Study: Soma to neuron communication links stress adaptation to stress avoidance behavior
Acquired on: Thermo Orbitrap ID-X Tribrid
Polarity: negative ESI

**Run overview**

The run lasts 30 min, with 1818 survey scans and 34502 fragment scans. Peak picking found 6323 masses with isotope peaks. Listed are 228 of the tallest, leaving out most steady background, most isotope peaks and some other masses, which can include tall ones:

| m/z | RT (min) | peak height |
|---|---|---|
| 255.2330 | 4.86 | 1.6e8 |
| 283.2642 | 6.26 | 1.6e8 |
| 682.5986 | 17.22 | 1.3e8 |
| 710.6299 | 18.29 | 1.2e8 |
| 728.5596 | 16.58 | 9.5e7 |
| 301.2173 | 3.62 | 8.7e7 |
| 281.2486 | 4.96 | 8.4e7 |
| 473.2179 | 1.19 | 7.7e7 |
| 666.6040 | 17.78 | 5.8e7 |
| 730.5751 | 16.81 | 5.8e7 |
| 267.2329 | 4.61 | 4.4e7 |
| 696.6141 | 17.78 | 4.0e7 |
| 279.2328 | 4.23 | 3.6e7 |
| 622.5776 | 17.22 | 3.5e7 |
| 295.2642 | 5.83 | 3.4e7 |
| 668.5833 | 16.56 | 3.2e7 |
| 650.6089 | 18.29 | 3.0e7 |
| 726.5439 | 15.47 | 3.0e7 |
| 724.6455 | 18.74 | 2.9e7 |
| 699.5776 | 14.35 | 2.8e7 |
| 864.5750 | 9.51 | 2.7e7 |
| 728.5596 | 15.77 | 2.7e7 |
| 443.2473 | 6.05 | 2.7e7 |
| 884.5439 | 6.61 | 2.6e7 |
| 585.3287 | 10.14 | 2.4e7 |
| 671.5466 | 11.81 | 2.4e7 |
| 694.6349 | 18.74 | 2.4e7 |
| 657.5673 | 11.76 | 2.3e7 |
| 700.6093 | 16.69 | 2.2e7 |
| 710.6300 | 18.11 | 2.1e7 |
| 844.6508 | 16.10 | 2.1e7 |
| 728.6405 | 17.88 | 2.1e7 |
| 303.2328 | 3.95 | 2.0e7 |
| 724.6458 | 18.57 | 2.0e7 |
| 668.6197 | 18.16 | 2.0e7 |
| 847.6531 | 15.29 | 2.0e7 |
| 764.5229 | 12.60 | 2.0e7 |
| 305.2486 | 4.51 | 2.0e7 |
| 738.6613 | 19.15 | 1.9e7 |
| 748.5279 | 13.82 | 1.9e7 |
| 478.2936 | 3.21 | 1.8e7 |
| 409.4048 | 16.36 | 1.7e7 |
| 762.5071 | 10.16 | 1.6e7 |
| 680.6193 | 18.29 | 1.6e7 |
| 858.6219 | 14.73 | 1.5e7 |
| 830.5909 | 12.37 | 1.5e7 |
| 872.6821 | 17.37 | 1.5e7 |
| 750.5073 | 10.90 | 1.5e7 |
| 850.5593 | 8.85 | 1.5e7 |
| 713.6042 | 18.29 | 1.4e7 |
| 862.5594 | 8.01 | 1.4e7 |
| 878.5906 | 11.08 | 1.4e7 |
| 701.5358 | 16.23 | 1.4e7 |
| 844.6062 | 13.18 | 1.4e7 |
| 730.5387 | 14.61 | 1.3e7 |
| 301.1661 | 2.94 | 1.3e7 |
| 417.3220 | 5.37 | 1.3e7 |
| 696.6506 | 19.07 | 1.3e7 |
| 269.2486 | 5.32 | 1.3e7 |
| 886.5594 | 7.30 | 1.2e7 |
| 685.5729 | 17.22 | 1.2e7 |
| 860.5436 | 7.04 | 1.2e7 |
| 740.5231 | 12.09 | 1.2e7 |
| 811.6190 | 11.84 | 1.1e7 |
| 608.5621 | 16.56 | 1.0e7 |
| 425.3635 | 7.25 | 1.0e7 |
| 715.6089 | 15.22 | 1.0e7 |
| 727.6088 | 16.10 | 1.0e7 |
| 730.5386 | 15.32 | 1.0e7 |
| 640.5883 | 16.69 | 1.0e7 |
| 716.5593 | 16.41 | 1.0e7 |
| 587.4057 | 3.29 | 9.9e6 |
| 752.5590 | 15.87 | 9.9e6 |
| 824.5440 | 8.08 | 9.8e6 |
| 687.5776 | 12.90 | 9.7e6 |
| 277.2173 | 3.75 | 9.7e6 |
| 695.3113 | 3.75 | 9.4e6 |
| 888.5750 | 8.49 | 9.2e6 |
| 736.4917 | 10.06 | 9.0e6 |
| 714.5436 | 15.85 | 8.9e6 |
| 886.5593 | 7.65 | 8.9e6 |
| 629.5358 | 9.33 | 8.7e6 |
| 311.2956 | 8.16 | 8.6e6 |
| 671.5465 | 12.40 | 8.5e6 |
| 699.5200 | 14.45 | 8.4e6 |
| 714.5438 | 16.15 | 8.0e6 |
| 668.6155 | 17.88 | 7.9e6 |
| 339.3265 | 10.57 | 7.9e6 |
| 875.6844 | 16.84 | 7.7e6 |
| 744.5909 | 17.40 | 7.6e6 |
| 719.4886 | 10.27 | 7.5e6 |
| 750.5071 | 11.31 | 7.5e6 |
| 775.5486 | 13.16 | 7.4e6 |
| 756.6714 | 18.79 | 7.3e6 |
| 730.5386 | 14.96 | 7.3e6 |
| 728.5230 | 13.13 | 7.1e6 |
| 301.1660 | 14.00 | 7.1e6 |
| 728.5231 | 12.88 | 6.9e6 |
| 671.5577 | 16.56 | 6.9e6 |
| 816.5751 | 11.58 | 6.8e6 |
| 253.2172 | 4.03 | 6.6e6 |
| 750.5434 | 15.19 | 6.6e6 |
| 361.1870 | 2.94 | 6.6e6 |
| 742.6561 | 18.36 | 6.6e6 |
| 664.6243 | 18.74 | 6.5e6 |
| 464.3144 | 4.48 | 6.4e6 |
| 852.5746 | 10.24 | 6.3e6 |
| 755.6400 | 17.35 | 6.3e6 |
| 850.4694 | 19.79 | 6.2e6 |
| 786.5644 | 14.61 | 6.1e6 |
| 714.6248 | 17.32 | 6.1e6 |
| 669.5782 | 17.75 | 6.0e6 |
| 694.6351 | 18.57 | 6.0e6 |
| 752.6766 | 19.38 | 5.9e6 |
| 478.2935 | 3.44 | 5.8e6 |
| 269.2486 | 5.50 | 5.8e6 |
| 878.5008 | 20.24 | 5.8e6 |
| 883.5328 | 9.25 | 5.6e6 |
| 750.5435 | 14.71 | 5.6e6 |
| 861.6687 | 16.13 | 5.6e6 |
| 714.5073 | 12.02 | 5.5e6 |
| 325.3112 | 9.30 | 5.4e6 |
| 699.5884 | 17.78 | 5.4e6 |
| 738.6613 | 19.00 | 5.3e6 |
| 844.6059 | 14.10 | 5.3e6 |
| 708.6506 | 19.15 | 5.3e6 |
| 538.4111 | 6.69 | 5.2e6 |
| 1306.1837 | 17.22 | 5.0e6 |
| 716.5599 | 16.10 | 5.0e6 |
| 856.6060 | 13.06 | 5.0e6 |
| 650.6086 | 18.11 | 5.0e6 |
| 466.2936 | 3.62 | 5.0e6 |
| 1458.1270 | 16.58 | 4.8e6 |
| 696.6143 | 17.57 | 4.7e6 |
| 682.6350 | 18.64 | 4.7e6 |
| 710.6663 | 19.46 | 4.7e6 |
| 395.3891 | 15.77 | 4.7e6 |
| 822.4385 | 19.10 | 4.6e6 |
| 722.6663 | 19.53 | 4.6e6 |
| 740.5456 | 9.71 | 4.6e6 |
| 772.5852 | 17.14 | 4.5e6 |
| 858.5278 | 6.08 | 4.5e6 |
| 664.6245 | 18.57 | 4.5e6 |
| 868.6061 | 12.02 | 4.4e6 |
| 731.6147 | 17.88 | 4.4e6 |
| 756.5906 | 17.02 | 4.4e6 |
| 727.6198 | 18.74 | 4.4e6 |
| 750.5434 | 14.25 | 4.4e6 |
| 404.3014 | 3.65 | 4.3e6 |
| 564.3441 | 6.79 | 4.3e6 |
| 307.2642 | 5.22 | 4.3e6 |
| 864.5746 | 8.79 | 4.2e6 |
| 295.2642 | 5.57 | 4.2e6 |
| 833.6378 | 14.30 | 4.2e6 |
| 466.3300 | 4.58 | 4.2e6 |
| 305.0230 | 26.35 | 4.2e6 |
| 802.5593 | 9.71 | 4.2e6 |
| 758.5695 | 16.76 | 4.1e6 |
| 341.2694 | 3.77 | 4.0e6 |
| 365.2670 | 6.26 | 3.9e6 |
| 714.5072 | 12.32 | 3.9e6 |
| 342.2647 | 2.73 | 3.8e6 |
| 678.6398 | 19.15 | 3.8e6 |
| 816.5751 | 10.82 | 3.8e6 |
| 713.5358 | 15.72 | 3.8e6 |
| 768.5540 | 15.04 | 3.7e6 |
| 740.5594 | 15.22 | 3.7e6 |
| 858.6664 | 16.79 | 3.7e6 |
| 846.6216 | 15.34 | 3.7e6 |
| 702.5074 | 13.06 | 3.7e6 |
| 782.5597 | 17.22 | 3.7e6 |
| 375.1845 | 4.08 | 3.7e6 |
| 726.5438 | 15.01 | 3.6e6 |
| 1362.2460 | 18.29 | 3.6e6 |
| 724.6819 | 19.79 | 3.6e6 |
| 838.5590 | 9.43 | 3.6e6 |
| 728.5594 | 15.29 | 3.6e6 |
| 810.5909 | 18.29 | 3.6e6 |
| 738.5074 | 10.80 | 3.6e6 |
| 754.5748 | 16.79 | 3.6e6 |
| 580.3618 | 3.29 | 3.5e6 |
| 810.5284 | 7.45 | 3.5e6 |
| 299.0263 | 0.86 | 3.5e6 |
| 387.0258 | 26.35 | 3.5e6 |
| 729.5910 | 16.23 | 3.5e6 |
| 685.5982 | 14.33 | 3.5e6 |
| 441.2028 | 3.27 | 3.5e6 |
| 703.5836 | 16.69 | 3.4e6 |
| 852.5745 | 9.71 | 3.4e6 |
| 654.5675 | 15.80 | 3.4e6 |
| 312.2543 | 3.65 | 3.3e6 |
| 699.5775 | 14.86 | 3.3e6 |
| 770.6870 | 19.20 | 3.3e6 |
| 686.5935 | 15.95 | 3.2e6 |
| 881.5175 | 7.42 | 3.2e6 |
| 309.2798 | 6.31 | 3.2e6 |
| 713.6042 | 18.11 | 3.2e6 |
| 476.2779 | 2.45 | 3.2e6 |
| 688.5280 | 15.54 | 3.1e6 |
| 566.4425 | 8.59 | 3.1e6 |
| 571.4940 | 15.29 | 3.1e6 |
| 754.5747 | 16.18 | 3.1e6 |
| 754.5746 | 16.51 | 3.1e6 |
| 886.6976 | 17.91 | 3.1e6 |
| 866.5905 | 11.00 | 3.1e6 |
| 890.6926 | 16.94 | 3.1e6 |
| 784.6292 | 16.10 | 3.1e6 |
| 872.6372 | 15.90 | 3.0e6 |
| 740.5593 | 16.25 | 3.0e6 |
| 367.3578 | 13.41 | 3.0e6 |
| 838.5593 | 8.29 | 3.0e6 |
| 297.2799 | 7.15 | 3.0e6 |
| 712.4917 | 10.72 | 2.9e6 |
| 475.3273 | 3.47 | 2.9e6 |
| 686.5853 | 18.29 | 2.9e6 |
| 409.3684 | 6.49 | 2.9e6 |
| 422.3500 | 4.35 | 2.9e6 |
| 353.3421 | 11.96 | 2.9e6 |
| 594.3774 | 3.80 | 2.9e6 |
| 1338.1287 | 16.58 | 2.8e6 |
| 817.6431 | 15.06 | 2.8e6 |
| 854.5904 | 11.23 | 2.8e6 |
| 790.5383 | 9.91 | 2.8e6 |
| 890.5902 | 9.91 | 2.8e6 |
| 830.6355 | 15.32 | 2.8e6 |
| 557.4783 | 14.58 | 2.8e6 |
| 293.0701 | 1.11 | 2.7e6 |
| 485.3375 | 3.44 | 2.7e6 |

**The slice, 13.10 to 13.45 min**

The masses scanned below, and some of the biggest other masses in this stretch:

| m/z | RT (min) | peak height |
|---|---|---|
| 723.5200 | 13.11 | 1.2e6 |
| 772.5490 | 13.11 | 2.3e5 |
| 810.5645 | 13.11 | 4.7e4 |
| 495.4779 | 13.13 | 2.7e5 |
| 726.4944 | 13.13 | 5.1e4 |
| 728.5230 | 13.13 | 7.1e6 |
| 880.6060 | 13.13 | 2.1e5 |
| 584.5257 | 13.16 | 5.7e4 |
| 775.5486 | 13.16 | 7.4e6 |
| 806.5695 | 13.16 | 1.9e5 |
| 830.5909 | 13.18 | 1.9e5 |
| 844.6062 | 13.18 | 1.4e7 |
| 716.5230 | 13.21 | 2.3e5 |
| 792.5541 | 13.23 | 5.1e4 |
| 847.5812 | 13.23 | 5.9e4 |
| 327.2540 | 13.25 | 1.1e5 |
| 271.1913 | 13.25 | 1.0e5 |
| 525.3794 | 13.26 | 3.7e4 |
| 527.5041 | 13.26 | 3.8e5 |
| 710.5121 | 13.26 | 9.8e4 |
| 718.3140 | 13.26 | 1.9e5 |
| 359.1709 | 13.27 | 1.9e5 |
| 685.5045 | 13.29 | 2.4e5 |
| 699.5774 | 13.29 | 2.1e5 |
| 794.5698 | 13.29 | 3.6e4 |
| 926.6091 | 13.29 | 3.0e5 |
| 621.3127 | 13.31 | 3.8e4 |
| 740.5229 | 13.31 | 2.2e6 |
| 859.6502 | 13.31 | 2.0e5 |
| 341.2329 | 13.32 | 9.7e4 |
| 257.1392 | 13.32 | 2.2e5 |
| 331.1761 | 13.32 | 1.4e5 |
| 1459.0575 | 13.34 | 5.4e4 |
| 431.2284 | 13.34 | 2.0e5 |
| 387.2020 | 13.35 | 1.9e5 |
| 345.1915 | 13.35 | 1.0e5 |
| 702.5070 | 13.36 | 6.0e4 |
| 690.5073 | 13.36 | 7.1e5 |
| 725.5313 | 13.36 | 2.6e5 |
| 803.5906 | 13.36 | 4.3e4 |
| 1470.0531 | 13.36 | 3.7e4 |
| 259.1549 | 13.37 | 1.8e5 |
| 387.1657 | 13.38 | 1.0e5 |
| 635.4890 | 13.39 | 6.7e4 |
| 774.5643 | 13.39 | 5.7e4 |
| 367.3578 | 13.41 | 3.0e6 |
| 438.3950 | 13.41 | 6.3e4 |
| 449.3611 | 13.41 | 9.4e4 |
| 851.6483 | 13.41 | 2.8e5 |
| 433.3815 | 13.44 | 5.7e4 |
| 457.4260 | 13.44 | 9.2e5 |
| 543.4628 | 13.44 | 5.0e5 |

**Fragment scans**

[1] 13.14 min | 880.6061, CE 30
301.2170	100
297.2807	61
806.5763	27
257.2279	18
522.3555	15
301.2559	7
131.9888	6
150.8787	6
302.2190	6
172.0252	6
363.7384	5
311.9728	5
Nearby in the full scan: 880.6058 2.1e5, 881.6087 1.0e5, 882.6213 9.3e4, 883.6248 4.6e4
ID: Ion C49H87NO10P-, likely [M+CH3COO]- of C47H84NO8P; structure open. Confidence 0.97. Likely class: Glycerophospholipids.
Annotated peaks:
  172.0252: C6H6NO5-
  257.2279: C19H29-
  297.2807: C19H37O2-
  301.2170: C20H29O2-
  522.3555: C26H53NO7P-

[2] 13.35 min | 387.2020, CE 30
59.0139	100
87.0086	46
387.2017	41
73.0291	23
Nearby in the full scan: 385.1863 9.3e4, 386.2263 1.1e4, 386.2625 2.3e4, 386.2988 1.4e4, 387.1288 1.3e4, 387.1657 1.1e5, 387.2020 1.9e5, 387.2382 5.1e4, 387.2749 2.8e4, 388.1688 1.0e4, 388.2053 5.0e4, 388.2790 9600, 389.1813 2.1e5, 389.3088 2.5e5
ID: Ion formula C19H31O8-; adduct and structure open. Confidence 0.99.
Annotated peaks:
  59.0139: C2H3O2-
  73.0291: C3H5O2-
  87.0086: C3H3O3-
  387.2017: C19H31O8- precursor

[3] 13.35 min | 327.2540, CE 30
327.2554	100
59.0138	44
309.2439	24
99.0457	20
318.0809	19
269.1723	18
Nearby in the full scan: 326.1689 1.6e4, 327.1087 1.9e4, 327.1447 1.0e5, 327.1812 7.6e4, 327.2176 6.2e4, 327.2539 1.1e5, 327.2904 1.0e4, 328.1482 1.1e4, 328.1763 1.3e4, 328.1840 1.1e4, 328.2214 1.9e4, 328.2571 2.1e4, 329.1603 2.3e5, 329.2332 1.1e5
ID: Ion formula C19H35O4-; adduct and structure open. Confidence 0.99.
Annotated peaks:
  59.0138: C2H3O2-
  99.0457: C5H7O2-
  309.2439: C19H33O3- loss of H2O
  327.2554: C19H35O4- precursor

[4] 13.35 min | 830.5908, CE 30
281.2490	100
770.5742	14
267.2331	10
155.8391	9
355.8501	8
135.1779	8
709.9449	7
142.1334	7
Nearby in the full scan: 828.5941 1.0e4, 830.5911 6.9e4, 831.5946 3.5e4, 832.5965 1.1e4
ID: Lipid: PC 18:1_18:1 (C44H84NO8P, [M+HCOO]-).
Annotated peaks:
  267.2331: C17H31O2-
  281.2490: C18H33O2-

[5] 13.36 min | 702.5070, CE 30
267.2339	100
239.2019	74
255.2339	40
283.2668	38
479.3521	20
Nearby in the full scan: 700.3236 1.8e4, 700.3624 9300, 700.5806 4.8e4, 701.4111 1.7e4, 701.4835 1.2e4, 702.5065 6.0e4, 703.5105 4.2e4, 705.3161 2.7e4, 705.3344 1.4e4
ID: Ion C38H73NO8P-, likely [M-H]- of C38H74NO8P; structure open. Confidence 0.99. Likely class: Glycerophospholipids.
Annotated peaks:
  239.2019: C15H27O2-
  255.2339: C16H31O2-
  267.2339: C17H31O2-
  479.3521: C25H52O6P-

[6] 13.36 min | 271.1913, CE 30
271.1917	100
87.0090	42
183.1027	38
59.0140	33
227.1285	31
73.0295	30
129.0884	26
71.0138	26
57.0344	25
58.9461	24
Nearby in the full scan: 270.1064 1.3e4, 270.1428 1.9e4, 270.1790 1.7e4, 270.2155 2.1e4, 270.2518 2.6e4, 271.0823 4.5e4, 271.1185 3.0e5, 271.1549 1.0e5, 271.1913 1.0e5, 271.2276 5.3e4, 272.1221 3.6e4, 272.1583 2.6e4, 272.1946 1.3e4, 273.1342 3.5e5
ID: Ion formula C15H27O4-; adduct and structure open. Confidence 1.00.
Annotated peaks:
  57.0344: C3H5O-
  59.0140: C2H3O2-
  71.0138: C3H3O2-
  73.0295: C3H5O2-
  87.0090: C3H3O3-
  183.1027: C10H15O3- loss of C5H12O
  227.1285: C12H19O4- loss of C3H8
  271.1917: C15H27O4- precursor

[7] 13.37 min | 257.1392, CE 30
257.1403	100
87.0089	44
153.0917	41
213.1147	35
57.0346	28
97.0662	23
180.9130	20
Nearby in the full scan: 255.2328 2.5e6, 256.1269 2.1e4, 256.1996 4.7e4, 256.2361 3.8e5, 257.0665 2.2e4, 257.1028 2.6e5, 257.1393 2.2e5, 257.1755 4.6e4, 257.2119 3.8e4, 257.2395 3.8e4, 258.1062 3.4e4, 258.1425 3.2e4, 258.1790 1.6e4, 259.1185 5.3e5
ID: Ion formula C13H21O5-; adduct and structure open. Confidence 1.00.
Annotated peaks:
  57.0346: C3H5O-
  87.0089: C3H3O3-
  97.0662: C6H9O-
  153.0917: C9H13O2-
  257.1403: C13H21O5- precursor

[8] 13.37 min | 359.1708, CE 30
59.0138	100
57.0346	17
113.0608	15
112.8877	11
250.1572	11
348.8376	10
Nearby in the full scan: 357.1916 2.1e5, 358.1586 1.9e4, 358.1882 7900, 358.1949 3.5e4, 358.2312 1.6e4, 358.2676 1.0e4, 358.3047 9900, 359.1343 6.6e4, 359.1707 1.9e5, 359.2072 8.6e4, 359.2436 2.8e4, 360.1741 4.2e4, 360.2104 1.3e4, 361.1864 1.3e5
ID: Ion formula C17H27O8-; adduct and structure open. Confidence 0.99.
Annotated peaks:
  57.0346: C3H5O-
  59.0138: C2H3O2-
  113.0608: C6H9O2-
  250.1572: C15H22O3-•

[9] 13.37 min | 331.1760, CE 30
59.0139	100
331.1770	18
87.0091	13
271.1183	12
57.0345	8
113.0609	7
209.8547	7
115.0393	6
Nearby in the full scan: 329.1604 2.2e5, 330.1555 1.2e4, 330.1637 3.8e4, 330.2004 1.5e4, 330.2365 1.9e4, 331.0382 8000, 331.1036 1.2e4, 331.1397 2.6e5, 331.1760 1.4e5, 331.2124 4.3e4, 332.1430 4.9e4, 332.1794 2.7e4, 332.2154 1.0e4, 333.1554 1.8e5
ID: Ion formula C16H27O7-; adduct and structure open. Confidence 0.98.
Annotated peaks:
  57.0345: C3H5O-
  59.0139: C2H3O2-
  87.0091: C3H3O3-
  113.0609: C6H9O2-
  115.0393: C5H7O3-
  271.1183: C13H19O6- loss of C3H8O
  331.1770: C16H27O7- precursor

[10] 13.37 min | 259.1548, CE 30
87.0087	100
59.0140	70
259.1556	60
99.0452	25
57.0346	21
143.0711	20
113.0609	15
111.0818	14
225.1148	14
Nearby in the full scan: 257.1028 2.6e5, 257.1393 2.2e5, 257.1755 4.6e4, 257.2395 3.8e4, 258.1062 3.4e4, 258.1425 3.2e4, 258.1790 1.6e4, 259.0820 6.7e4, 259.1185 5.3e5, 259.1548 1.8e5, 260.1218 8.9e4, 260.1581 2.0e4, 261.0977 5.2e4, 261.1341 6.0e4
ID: Ion formula C13H23O5-; adduct and structure open. Confidence 1.00.
Annotated peaks:
  57.0346: C3H5O-
  59.0140: C2H3O2-
  87.0087: C3H3O3-
  99.0452: C5H7O2-
  111.0818: C7H11O-
  113.0609: C6H9O2-
  143.0711: C7H11O3-
  259.1556: C13H23O5- precursor

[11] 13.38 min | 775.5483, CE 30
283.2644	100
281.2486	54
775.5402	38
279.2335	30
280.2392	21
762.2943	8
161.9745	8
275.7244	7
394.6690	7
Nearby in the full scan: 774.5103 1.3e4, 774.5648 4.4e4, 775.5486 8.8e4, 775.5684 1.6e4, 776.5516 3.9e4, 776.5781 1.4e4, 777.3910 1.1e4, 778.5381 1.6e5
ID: Ion C42H80O10P-, likely [M-H]- of C42H81O10P; structure open. Confidence 0.96. Likely class: Glycerophospholipids.
Annotated peaks:
  279.2335: C18H31O2-
  281.2486: C18H33O2-
  283.2644: C18H35O2-
  775.5402: C42H80O10P- precursor

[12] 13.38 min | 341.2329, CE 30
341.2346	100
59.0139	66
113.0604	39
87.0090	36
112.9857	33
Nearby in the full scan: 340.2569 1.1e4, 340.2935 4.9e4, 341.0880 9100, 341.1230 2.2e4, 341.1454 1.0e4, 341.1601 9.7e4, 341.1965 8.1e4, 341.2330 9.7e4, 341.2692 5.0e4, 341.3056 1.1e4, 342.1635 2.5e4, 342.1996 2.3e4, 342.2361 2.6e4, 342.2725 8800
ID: Ion formula C19H33O5-; adduct and structure open. Confidence 0.96.
Annotated peaks:
  59.0139: C2H3O2-
  87.0090: C3H3O3-
  113.0604: C6H9O2-
  341.2346: C19H33O5- precursor

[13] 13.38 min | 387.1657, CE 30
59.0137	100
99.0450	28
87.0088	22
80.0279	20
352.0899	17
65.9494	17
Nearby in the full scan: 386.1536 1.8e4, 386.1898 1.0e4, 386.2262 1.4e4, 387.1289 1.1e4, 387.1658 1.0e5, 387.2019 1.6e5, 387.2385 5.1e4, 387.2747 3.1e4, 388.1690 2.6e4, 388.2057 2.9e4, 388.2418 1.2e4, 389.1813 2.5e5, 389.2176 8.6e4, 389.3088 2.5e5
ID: Ion formula C18H27O9-; adduct and structure open. Confidence 0.98.
Annotated peaks:
  59.0137: C2H3O2-
  87.0088: C3H3O3-
  99.0450: C5H7O2-

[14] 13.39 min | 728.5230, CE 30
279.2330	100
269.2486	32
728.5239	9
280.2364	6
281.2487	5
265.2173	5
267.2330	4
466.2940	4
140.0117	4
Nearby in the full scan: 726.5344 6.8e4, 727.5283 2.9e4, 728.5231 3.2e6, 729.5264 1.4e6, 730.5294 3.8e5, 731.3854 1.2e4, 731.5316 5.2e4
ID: Lipid: PE 17:0_18:2 (C40H76NO8P, [M-H]-).
Annotated peaks:
  265.2173: C17H29O2-
  267.2330: C17H31O2-
  269.2486: C17H33O2-
  279.2330: C18H31O2-
  281.2487: C18H33O2-
  466.2940: C22H45NO7P-
  728.5239: C40H75NO8P- precursor

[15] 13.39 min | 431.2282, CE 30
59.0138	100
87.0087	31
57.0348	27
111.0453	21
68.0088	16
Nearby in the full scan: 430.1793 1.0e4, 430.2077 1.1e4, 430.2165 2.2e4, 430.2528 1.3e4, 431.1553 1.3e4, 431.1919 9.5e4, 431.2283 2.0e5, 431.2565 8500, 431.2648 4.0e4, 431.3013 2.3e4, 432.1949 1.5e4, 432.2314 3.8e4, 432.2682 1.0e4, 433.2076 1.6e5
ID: Ion formula C21H35O9-; adduct and structure open. Confidence 0.95.
Annotated peaks:
  57.0348: C3H5O-
  59.0138: C2H3O2-
  87.0087: C3H3O3-
  111.0453: C6H7O2-

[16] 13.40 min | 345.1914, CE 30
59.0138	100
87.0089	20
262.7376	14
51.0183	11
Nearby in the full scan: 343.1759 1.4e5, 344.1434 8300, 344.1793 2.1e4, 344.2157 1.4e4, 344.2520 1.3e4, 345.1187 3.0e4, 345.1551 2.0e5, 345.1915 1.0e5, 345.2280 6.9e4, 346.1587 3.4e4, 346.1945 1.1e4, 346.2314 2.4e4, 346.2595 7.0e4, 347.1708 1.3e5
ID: Ion formula C17H29O7-; adduct and structure open. Confidence 0.90.
Annotated peaks:
  59.0138: C2H3O2-
  87.0089: C3H3O3-

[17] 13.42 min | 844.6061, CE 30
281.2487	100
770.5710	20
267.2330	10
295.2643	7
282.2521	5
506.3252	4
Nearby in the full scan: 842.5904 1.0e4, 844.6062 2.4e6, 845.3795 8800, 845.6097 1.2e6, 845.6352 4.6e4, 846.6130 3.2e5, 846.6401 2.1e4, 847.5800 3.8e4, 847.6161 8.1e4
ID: Lipid: PC 18:1_18:1 (C44H84NO8P, [M+CH3COO]-). Double-bond positions are not determined.
Annotated peaks:
  267.2330: C17H31O2-
  281.2487: C18H33O2-
  295.2643: C19H35O2-
  506.3252: C25H49NO7P-
  770.5710: C43H81NO8P- loss of C3H6O2

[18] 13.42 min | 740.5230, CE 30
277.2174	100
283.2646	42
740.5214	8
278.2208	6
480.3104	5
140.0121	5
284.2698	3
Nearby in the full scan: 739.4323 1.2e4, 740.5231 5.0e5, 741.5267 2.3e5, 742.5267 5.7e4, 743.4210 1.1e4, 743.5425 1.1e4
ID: Level 3: PE 18:0_18:3 | C41H76NO8P | [M-H]-. Chain lengths come from the fragments; sn-positions and double-bond positions are open.
Annotated peaks:
  140.0121: C2H7NO4P-
  277.2174: C18H29O2-
  283.2646: C18H35O2-
  480.3104: C23H47NO7P-
  740.5214: C41H75NO8P- precursor

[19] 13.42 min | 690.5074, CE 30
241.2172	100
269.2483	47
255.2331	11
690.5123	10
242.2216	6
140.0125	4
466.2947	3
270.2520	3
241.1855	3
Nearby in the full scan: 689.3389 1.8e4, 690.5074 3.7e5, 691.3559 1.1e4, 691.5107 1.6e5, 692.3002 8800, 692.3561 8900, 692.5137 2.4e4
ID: Fragments are those of a phosphatidylethanolamine. Mass fits PE 15:0_17:0, C37H74NO8P, as [M-H]-.
Annotated peaks:
  241.2172: C15H29O2-
  255.2331: C16H31O2-
  269.2483: C17H33O2-
  690.5123: C37H73NO8P- precursor

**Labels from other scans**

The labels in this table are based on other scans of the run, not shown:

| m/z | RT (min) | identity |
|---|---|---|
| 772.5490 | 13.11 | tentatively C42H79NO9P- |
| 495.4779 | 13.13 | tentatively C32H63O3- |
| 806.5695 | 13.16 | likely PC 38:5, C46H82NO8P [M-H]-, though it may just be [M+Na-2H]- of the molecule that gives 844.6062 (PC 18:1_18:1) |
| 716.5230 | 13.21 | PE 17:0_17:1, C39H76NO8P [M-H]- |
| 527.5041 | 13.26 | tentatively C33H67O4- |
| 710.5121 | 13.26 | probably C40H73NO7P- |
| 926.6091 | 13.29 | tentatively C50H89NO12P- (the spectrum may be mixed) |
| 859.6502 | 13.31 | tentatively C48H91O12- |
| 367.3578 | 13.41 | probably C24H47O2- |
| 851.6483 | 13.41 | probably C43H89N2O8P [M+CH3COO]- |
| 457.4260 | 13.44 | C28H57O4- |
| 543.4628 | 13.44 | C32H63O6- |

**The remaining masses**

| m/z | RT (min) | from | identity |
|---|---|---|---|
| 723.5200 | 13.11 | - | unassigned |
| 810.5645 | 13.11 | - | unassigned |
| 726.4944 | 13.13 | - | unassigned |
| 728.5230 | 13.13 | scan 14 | PE 17:0_18:2, C40H76NO8P [M-H]- |
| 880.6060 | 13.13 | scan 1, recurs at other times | probably C47H84NO8P [M+CH3COO]- (perhaps background, or a peak's tail) |
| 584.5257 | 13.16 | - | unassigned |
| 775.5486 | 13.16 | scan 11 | probably C42H81O10P [M-H]- |
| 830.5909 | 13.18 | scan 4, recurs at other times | PC 18:1_18:1, C44H84NO8P [M+HCOO]- (perhaps background, or a peak's tail) |
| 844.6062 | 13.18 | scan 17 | PC 18:1_18:1, C44H84NO8P [M+CH3COO]- |
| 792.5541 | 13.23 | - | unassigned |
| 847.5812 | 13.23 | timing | probably [M+NO3]- of the molecule that gives 844.6062 (PC 18:1_18:1) |
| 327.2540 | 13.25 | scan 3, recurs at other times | C19H35O4- (perhaps background, or a peak's tail) |
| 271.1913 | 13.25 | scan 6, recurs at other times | C15H27O4- (perhaps background, or a peak's tail) |
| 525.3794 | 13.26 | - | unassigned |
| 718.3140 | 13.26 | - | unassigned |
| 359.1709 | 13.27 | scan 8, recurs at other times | C17H27O8- (perhaps background, or a peak's tail) |
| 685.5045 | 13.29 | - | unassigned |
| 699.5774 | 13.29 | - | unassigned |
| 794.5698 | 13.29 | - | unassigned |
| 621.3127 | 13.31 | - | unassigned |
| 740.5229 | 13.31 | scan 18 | PE 18:0_18:3, C41H76NO8P [M-H]- |
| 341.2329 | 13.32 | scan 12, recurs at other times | C19H33O5- (perhaps background, or a peak's tail) |
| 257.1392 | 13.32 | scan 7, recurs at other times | C13H21O5- (perhaps background, or a peak's tail) |
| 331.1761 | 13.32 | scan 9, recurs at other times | C16H27O7- (perhaps background, or a peak's tail) |
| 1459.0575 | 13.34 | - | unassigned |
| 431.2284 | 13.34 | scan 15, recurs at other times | C21H35O9- (perhaps background, or a peak's tail) |
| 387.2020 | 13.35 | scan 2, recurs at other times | C19H31O8- (perhaps background, or a peak's tail) |
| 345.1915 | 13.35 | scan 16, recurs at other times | C17H29O7- (perhaps background, or a peak's tail) |
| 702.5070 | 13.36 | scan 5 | probably C38H74NO8P [M-H]- |
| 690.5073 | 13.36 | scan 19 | PE 15:0_17:0, C37H74NO8P [M-H]- |
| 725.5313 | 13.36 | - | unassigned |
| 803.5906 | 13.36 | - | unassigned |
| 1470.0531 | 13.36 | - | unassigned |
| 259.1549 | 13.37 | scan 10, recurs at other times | C13H23O5- (perhaps background, or a peak's tail) |
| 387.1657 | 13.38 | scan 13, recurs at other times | C18H27O9- (perhaps background, or a peak's tail) |
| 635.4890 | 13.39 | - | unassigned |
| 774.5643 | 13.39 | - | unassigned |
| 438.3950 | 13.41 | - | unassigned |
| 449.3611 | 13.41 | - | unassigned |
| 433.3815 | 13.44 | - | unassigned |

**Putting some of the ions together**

- At 13.18 min, 2 masses probably come from one molecule, PC 18:1_18:1 (C44H84NO8P): 844.6062 [M+CH3COO]- and 847.5812 [M+NO3]-.